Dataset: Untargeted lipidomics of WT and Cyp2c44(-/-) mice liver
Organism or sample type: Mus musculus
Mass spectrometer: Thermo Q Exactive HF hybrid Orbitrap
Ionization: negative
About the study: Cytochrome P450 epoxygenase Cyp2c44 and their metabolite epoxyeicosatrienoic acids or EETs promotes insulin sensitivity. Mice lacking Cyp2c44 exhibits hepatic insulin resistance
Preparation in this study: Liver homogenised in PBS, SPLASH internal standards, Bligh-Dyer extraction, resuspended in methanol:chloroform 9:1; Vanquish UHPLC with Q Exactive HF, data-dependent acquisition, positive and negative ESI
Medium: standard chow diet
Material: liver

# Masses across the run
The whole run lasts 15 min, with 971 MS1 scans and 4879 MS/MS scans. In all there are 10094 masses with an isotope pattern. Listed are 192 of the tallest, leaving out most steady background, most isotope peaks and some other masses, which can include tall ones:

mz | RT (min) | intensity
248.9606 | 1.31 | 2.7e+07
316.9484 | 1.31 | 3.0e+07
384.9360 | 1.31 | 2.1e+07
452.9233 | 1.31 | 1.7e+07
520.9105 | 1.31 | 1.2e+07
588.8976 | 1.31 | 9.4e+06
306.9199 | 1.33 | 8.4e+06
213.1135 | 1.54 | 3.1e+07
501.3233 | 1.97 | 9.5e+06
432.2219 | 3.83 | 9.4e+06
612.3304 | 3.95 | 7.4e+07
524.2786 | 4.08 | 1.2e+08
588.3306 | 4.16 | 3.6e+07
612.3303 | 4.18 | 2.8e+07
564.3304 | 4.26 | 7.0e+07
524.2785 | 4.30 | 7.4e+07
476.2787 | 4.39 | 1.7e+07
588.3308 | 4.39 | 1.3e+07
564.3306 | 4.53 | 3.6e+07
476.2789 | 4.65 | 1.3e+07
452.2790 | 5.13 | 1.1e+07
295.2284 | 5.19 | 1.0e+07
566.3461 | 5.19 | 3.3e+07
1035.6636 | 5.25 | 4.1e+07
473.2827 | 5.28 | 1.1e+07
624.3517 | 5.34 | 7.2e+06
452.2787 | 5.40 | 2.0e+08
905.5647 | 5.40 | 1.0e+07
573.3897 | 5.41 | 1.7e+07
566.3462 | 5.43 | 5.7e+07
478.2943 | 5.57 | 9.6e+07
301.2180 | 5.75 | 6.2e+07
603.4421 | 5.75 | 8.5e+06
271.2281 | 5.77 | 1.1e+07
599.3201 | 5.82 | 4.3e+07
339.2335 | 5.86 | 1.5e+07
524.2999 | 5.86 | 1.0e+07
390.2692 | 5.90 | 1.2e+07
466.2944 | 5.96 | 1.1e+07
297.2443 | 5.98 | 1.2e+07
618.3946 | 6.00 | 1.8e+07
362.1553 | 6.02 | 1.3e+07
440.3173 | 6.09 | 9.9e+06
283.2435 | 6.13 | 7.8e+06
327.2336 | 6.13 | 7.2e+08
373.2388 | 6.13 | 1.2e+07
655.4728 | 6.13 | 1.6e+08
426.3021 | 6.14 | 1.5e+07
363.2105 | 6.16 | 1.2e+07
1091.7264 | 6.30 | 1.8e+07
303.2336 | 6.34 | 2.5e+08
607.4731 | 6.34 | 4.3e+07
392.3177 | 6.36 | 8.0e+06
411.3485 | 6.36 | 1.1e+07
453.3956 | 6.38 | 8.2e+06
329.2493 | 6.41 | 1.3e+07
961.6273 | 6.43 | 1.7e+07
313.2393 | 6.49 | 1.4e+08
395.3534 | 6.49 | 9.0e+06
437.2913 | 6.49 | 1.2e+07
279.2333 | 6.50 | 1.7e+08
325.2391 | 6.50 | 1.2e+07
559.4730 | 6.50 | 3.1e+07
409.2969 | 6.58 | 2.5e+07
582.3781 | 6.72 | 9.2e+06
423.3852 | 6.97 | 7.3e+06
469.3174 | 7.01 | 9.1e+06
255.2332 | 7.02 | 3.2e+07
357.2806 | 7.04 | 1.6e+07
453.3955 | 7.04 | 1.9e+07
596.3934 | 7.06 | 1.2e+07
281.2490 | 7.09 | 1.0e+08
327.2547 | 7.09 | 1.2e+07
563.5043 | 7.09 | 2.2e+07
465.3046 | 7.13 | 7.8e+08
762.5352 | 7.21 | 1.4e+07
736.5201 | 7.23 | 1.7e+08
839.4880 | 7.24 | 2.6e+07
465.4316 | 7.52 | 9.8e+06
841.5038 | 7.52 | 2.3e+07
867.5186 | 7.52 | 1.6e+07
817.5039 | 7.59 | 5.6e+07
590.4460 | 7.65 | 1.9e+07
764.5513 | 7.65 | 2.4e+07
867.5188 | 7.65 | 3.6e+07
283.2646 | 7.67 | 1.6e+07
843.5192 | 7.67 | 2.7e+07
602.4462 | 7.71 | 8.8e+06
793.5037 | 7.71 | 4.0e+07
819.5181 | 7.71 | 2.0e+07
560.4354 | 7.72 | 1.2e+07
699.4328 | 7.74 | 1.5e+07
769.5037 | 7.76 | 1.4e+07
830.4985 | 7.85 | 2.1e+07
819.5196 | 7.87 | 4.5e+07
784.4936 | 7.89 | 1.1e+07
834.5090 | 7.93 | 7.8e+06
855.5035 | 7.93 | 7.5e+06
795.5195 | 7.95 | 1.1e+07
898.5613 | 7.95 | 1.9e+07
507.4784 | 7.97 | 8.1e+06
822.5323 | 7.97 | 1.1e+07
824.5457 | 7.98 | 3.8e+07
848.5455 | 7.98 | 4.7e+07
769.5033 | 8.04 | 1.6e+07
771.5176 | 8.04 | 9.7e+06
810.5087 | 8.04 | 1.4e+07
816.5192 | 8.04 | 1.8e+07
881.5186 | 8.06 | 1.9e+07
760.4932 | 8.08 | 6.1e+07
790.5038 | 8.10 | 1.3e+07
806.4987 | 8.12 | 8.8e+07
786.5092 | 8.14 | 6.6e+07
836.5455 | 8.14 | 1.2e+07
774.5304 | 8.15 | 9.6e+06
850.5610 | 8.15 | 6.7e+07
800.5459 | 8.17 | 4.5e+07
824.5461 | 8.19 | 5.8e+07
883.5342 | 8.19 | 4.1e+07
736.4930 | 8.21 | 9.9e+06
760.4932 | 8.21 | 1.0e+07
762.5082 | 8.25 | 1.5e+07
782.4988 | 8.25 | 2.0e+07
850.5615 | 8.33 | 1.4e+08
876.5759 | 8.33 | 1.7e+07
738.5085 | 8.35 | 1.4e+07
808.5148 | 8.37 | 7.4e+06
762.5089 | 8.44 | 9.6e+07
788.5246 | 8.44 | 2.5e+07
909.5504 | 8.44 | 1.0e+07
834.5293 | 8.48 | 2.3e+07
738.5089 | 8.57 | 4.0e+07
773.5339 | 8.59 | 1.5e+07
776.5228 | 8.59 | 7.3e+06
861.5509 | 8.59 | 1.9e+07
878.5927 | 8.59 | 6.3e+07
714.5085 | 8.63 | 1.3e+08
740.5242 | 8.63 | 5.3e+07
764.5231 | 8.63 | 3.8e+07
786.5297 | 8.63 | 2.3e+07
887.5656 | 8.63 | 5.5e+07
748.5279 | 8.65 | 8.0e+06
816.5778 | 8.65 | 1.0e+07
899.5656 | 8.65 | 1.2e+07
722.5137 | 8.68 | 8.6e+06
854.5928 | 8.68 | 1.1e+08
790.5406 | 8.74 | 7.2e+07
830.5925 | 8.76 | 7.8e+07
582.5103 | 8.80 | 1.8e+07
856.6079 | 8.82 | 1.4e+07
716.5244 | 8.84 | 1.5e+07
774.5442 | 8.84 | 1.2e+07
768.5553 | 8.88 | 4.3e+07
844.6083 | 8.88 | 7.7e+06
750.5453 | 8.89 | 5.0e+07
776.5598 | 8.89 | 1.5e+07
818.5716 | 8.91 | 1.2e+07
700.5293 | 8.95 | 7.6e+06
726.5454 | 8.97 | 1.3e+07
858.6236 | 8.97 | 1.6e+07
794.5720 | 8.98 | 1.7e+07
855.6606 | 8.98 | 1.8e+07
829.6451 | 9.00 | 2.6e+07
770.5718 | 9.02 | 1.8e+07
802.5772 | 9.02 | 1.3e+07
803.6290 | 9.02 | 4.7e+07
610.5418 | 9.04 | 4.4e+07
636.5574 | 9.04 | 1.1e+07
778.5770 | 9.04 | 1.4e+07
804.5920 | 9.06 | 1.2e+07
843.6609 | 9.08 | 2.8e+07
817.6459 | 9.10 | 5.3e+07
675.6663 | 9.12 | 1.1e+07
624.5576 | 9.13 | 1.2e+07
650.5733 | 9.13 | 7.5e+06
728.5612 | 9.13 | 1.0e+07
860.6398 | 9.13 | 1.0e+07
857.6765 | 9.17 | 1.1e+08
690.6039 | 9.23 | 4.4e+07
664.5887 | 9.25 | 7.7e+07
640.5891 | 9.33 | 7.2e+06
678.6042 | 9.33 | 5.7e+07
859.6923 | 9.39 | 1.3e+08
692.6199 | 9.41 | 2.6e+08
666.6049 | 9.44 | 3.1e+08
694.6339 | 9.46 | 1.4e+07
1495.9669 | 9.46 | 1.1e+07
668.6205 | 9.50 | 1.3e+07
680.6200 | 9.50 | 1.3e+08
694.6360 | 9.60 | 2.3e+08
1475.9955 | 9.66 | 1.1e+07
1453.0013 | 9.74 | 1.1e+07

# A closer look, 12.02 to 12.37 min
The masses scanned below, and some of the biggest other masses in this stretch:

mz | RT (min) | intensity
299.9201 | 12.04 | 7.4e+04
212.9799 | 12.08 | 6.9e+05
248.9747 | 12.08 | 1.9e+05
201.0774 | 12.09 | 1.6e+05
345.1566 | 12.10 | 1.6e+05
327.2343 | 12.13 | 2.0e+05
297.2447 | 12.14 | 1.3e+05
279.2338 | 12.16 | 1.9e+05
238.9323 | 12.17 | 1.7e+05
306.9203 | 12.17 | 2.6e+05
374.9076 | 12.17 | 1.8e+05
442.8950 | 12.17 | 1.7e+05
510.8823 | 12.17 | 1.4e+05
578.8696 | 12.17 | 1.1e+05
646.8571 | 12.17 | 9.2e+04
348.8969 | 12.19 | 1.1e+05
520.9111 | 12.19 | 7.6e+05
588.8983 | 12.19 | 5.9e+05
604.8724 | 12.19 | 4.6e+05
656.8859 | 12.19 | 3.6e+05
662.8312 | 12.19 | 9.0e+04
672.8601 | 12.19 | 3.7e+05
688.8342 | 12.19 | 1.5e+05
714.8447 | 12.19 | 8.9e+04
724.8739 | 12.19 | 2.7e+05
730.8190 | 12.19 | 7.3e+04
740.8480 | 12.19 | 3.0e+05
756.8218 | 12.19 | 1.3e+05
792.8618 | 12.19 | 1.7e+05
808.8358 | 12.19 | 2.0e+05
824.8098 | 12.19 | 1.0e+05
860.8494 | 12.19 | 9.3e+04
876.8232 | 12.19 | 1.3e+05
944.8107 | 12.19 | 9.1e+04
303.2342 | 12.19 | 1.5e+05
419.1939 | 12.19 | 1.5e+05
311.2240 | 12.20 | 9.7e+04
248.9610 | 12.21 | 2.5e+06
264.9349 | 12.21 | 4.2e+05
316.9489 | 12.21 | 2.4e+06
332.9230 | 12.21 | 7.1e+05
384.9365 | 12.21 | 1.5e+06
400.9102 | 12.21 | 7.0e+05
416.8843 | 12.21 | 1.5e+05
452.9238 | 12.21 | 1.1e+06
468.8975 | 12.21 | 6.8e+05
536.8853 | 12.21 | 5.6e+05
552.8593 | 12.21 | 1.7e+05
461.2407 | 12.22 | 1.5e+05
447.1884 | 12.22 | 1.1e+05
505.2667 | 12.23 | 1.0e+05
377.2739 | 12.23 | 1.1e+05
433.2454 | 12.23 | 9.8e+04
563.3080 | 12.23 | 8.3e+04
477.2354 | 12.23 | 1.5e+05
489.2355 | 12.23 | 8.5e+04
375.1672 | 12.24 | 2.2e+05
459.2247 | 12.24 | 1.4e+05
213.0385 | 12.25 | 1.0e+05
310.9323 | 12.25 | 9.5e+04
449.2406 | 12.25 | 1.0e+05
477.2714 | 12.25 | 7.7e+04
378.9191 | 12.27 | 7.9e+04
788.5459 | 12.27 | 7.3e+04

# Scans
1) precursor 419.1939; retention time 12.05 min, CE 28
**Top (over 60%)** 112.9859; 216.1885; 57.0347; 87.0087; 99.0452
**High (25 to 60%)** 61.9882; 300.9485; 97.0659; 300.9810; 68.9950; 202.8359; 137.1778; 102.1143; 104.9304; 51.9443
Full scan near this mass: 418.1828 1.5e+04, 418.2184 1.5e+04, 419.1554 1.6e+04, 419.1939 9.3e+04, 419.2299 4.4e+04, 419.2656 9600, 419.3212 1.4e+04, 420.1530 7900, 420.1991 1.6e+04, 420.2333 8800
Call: Ion formula probably C19H31O10-. A better scan would help confirm this. Much of the strong signal is not assigned to this ion. The spectrum may be mixed.

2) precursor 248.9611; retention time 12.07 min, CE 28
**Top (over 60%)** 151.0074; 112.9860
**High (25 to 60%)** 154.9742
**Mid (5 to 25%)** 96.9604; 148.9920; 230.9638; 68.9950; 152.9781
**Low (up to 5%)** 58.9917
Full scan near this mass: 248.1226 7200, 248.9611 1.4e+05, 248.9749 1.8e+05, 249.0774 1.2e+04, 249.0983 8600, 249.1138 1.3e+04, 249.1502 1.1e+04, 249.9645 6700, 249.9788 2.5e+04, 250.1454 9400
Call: Reads as inorganic or metal-containing ion. Estimated probability 0.80. The spectrum may be mixed.

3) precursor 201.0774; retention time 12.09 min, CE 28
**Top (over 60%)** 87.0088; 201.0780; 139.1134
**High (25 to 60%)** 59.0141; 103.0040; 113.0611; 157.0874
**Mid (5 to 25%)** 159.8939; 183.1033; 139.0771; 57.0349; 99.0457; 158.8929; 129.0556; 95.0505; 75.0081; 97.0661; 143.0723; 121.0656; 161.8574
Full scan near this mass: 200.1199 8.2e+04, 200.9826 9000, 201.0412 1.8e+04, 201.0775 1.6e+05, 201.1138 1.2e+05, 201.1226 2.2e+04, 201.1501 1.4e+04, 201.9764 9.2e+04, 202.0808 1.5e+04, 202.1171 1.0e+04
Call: Ion formula probably C9H13O5-. A better scan would help confirm this. Estimated probability 0.83. The spectrum may be mixed.
Peak assignments:
- 57.0349 C3H5O-
- 59.0141 C2H3O2-
- 75.0081 C2H3O3-
- 87.0088 C3H3O3-
- 95.0505 C6H7O-
- 97.0661 C6H9O-
- 99.0457 C5H7O2-
- 103.0040 C3H3O4-
- 113.0611 C6H9O2-
- 121.0656 C8H9O-
- 129.0556 C6H9O3-
- 139.0771 C8H11O2-
- 143.0723 C7H11O3-
- 157.0874 C8H13O3-
- 201.0780 C9H13O5- (precursor)

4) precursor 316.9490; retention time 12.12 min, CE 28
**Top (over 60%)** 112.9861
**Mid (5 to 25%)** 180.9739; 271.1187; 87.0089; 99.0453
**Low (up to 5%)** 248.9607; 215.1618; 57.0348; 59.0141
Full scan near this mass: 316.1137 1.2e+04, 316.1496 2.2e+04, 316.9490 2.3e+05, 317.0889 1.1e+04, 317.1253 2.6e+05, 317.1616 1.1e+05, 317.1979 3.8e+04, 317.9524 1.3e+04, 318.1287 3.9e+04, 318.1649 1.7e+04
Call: Reads as salt cluster ion (C5HO6F6Na2-). Estimated probability 0.95. The spectrum may be mixed.

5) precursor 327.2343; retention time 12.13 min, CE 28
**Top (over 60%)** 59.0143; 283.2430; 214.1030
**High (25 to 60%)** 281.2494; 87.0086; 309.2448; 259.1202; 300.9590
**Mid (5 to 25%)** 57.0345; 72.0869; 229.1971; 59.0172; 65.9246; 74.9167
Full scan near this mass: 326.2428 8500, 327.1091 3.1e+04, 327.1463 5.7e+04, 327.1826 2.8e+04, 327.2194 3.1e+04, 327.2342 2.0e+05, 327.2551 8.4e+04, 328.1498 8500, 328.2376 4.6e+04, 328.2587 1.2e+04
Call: Fragments with one fitting formula: 87.0086 C3H3O3-, 59.0143 C2H3O2-, 57.0345 C3H5O-. No formula scored well. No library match. The spectrum may be mixed.

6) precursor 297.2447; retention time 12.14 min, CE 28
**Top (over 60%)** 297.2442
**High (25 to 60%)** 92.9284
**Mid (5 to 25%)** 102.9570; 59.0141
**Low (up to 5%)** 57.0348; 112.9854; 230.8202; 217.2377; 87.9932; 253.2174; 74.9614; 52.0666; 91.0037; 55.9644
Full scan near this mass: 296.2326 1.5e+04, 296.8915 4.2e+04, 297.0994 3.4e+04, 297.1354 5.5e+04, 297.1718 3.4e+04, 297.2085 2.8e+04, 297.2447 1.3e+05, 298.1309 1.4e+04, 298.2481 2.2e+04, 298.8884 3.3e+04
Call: Ion formula probably C18H33O3-. A better scan would help confirm this. The spectrum may be mixed.

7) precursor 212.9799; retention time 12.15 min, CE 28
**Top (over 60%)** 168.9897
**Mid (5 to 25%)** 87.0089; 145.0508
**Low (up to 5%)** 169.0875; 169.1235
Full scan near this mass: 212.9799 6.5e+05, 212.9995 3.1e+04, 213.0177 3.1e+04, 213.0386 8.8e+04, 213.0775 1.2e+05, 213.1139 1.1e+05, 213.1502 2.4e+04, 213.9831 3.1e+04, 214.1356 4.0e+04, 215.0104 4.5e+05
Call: [M-H]- of C4HF7O2; best candidate, uncertain: PFBA, O=C(O)C(F)(F)C(F)(F)C(F)(F)F. Estimated probability 0.57. Likely class: Alkyl halides.
Peak assignments:
- 168.9897 C3F7-
Candidates for C4HF7O2 [M-H]-, with the chance of each:
- PFBA, O=C(O)C(F)(F)C(F)(F)C(F)(F)F, p=0.57
- something else, p=0.43

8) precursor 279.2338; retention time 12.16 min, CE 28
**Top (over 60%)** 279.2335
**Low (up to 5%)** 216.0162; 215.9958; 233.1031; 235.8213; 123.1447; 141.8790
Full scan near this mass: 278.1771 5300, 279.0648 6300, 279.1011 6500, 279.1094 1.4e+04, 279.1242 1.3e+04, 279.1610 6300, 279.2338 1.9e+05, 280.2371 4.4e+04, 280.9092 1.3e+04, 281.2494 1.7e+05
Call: Ion formula probably C18H31O2-. A better scan would help confirm this.

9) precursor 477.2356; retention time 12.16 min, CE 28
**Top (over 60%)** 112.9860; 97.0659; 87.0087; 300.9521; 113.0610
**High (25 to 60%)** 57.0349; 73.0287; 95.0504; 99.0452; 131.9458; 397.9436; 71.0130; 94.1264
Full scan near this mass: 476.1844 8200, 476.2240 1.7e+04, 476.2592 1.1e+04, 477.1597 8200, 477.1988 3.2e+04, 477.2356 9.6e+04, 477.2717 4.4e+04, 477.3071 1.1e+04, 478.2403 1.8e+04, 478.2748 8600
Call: Ion formula probably C22H37O11-. This ion alone may not settle the call. Estimated probability 0.74. The spectrum may be mixed.
Peak assignments:
- 57.0349 C3H5O-
- 73.0287 C3H5O2-
- 87.0087 C3H3O3-
- 95.0504 C6H7O-
- 97.0659 C6H9O-
- 99.0452 C5H7O2-
- 113.0610 C6H9O2-

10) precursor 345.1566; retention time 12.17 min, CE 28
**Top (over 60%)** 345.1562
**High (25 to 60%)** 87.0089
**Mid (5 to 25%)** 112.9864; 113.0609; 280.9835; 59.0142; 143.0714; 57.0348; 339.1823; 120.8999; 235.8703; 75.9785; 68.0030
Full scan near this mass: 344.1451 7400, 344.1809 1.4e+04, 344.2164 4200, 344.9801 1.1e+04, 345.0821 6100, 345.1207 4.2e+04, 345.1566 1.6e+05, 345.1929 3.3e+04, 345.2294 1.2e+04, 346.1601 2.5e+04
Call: Reads as magnesium adduct ion (MgC15H28NO4Cl-). Estimated probability 0.52.

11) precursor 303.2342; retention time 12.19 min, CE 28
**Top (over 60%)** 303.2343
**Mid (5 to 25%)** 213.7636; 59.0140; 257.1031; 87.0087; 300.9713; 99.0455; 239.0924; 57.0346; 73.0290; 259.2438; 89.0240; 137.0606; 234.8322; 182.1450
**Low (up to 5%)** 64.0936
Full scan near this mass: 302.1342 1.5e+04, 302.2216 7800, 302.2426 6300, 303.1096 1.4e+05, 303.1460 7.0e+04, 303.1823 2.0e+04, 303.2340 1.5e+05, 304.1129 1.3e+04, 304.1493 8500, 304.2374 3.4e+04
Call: Ion formula C20H31O2-; adduct and structure open. A better scan would help confirm this. The spectrum may be mixed.

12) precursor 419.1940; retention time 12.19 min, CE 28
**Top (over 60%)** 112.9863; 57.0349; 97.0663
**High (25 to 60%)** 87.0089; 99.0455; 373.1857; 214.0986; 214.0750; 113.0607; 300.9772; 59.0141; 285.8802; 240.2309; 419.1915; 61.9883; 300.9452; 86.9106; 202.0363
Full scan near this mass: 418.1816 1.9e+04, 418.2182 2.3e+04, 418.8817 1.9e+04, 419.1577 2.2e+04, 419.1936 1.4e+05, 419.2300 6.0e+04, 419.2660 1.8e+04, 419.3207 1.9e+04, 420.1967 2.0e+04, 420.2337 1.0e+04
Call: Ion formula probably C19H31O10-. A better scan would help confirm this.

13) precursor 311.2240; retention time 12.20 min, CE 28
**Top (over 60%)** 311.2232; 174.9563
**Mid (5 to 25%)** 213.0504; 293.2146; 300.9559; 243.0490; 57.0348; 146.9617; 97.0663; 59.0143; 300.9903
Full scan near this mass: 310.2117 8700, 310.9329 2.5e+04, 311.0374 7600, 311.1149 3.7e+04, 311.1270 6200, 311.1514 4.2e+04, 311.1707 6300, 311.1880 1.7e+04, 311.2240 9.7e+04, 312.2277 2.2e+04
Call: Ion formula probably C18H31O4-. The spectrum may be mixed.

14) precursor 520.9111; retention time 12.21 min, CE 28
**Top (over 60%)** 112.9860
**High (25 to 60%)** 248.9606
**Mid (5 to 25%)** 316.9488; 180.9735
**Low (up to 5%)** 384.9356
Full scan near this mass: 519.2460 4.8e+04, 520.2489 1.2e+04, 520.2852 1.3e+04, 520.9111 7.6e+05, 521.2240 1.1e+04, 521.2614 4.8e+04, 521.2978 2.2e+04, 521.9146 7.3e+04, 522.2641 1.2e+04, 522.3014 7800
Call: Reads as inorganic or metal-containing ion. Estimated probability 0.80.

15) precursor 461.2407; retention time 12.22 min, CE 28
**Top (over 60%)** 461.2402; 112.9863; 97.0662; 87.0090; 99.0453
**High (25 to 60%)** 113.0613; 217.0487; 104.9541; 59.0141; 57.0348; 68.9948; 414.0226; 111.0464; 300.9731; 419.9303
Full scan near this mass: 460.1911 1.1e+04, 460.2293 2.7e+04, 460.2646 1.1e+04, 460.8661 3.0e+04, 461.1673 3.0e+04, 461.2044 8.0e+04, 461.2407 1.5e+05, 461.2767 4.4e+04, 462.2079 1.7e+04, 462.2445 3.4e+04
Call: Ion formula probably C22H37O10-. A better scan would help confirm this. Estimated probability 0.82. The spectrum may be mixed.
Peak assignments:
- 57.0348 C3H5O-
- 59.0141 C2H3O2-
- 87.0090 C3H3O3-
- 97.0662 C6H9O-
- 99.0453 C5H7O2-
- 113.0613 C6H9O2-
- 461.2402 C22H37O10- (precursor)

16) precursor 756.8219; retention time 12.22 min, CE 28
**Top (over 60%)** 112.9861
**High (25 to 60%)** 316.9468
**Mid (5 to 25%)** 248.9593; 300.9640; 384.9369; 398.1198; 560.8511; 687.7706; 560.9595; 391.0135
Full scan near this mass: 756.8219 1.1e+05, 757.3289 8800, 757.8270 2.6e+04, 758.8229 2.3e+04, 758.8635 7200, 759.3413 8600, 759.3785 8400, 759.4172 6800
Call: Reads as salt cluster ion (C11H11O22Na8K2-). Estimated probability 0.86.

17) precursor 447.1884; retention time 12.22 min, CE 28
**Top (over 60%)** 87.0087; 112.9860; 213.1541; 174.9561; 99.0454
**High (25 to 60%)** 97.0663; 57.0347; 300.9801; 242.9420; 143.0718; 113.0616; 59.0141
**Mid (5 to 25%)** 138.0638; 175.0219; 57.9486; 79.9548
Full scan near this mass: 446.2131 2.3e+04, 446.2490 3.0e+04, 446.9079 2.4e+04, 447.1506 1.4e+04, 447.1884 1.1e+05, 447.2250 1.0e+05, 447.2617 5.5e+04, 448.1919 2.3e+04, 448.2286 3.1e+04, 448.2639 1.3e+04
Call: Fragments with one fitting formula: 143.0718 C7H11O3-, 113.0616 C6H9O2-, 99.0454 C5H7O2-, 97.0663 C6H9O-, 87.0087 C3H3O3-, 59.0141 C2H3O2-, 57.0347 C3H5O-. No formula scored well. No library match. The spectrum may be mixed.

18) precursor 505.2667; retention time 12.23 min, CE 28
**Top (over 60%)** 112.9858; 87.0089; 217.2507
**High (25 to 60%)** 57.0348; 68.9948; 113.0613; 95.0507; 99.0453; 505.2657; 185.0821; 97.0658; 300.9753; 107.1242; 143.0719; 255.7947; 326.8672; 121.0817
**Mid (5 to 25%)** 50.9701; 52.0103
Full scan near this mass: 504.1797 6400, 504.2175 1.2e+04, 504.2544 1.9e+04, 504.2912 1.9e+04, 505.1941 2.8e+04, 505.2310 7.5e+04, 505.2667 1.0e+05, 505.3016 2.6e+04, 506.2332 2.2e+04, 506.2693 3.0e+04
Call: Fragments with one fitting formula: 143.0719 C7H11O3-, 113.0613 C6H9O2-, 99.0453 C5H7O2-, 97.0658 C6H9O-, 95.0507 C6H7O-, 87.0089 C3H3O3-, 57.0348 C3H5O-. No formula scored well. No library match. The spectrum may be mixed.

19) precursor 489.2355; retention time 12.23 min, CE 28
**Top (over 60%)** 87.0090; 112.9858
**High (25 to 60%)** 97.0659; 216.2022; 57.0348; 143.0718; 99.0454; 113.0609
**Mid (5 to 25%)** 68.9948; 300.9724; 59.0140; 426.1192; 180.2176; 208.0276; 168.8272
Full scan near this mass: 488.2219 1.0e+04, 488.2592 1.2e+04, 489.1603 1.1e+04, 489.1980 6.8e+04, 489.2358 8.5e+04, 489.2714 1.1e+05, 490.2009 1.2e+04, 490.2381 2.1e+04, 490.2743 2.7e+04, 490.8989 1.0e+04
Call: Fragments with one fitting formula: 143.0718 C7H11O3-, 113.0609 C6H9O2-, 99.0454 C5H7O2-, 97.0659 C6H9O-, 87.0090 C3H3O3-, 59.0140 C2H3O2-, 57.0348 C3H5O-. No formula scored well. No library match. The spectrum may be mixed.

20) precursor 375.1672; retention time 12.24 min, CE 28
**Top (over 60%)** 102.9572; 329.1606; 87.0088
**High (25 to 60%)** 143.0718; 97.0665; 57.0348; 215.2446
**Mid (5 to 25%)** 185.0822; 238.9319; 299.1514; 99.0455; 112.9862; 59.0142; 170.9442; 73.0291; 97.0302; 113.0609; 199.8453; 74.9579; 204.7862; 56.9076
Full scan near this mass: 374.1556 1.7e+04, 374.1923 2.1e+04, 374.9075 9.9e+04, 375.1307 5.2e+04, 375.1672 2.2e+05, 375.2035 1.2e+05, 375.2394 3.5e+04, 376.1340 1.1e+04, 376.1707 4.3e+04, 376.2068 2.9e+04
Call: Ion formula probably C17H27O9-. This ion alone may not settle the call. Estimated probability 0.85. The spectrum may be mixed.
Peak assignments:
- 57.0348 C3H5O-
- 59.0142 C2H3O2-
- 73.0291 C3H5O2-
- 87.0088 C3H3O3-
- 97.0302 C5H5O2-
- 97.0665 C6H9O-
- 99.0455 C5H7O2-
- 113.0609 C6H9O2-
- 143.0718 C7H11O3-
- 185.0822 C9H13O4-
- 299.1514 C15H23O6-
- 329.1606 C16H25O7-

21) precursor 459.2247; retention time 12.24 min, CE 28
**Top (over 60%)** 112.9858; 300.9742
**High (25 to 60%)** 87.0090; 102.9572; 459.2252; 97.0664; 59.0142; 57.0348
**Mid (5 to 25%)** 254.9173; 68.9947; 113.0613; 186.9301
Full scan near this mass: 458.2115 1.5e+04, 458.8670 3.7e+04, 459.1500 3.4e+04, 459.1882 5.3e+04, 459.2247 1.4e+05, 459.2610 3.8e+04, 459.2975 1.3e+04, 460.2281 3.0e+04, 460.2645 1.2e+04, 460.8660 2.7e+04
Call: Ion formula probably C22H35O10-. This spectrum alone may not be enough to confirm it. Much of the strong signal is not assigned to this ion. The spectrum may be mixed.

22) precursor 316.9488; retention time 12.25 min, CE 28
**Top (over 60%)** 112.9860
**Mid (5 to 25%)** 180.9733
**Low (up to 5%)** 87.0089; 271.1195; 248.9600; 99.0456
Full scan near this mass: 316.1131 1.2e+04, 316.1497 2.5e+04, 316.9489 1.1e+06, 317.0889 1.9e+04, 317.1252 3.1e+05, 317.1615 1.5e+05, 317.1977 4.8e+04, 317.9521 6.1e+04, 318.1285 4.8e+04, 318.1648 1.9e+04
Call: Reads as salt cluster ion (C5HO6F6Na2-). Estimated probability 0.95.

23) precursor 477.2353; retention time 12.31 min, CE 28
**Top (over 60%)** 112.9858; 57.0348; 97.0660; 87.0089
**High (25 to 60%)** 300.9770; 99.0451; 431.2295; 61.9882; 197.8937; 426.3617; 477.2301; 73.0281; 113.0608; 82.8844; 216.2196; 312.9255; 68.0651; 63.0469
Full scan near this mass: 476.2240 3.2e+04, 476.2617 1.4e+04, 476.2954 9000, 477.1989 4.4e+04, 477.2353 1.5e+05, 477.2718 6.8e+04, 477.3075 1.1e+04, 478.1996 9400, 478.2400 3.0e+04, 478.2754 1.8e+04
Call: Ion formula probably C22H37O11-. This ion alone may not settle the call.

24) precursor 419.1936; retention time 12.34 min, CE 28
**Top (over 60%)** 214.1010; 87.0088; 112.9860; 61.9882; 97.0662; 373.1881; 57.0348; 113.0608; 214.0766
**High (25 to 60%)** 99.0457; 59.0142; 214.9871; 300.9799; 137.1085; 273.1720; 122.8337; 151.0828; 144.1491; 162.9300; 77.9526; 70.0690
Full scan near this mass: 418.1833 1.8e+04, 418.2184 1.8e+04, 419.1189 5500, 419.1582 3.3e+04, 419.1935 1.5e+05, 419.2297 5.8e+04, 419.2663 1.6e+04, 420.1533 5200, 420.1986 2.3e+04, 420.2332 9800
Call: Ion formula probably C19H31O10-. A better scan would help confirm this. Estimated probability 0.76.
Peak assignments:
- 57.0348 C3H5O-
- 59.0142 C2H3O2-
- 87.0088 C3H3O3-
- 97.0662 C6H9O-
- 99.0457 C5H7O2-
- 113.0608 C6H9O2-
- 214.1010 C14H14O2-•
- 273.1720 C14H25O5-
- 373.1881 C18H29O8-

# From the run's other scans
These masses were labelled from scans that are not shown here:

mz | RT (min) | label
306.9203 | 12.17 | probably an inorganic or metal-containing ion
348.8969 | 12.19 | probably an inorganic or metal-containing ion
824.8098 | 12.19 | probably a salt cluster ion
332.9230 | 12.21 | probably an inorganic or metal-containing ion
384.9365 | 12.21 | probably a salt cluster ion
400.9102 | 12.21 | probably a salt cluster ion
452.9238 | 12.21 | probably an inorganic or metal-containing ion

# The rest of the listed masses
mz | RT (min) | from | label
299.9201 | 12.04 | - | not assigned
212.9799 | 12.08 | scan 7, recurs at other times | tentatively PFBA, C4HF7O2 [M-H]-, usually a lab contaminant (perhaps background, or a peak's tail)
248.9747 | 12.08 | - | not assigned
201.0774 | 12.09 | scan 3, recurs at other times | tentatively C9H13O5- (the spectrum may be mixed) (perhaps background, or a peak's tail)
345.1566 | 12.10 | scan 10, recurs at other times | probably a magnesium adduct ion (perhaps background, or a peak's tail)
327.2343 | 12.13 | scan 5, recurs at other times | not assigned (perhaps background, or a peak's tail)
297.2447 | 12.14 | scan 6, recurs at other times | tentatively C18H33O3- (the spectrum may be mixed) (perhaps background, or a peak's tail)
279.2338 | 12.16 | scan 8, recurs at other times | tentatively C18H31O2- (perhaps background, or a peak's tail)
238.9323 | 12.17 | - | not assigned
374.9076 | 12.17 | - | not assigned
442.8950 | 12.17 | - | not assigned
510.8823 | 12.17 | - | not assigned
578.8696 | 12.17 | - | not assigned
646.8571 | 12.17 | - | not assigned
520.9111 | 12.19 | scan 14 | probably an inorganic or metal-containing ion
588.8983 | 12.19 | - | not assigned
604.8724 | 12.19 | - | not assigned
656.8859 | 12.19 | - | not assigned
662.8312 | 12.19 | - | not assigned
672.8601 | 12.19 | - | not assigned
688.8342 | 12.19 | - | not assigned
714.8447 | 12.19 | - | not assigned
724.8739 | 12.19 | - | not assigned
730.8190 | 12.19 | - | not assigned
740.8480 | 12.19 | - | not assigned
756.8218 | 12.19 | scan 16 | probably a salt cluster ion
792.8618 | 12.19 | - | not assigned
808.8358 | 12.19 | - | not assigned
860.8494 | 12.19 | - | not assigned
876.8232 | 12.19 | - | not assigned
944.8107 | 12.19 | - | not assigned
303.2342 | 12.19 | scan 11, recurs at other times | probably C20H31O2- (the spectrum may be mixed) (perhaps background, or a peak's tail)
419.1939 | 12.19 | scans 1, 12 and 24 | tentatively C19H31O10- (the spectrum may be mixed)
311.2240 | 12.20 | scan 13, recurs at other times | tentatively C18H31O4- (the spectrum may be mixed) (perhaps background, or a peak's tail)
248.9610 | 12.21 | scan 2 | probably an inorganic or metal-containing ion
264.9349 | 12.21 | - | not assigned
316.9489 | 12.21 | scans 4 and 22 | probably a salt cluster ion
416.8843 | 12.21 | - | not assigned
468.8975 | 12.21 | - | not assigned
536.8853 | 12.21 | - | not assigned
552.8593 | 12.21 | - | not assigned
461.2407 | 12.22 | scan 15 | tentatively C22H37O10- (the spectrum may be mixed)
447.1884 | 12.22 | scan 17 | not assigned
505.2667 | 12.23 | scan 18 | not assigned
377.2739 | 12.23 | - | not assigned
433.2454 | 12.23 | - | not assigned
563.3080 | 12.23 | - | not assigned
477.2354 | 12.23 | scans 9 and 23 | tentatively C22H37O11- (the spectrum may be mixed)
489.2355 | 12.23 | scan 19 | not assigned
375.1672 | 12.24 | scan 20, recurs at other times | tentatively C17H27O9- (the spectrum may be mixed) (perhaps background, or a peak's tail)
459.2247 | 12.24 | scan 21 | tentatively C22H35O10- (the spectrum may be mixed)
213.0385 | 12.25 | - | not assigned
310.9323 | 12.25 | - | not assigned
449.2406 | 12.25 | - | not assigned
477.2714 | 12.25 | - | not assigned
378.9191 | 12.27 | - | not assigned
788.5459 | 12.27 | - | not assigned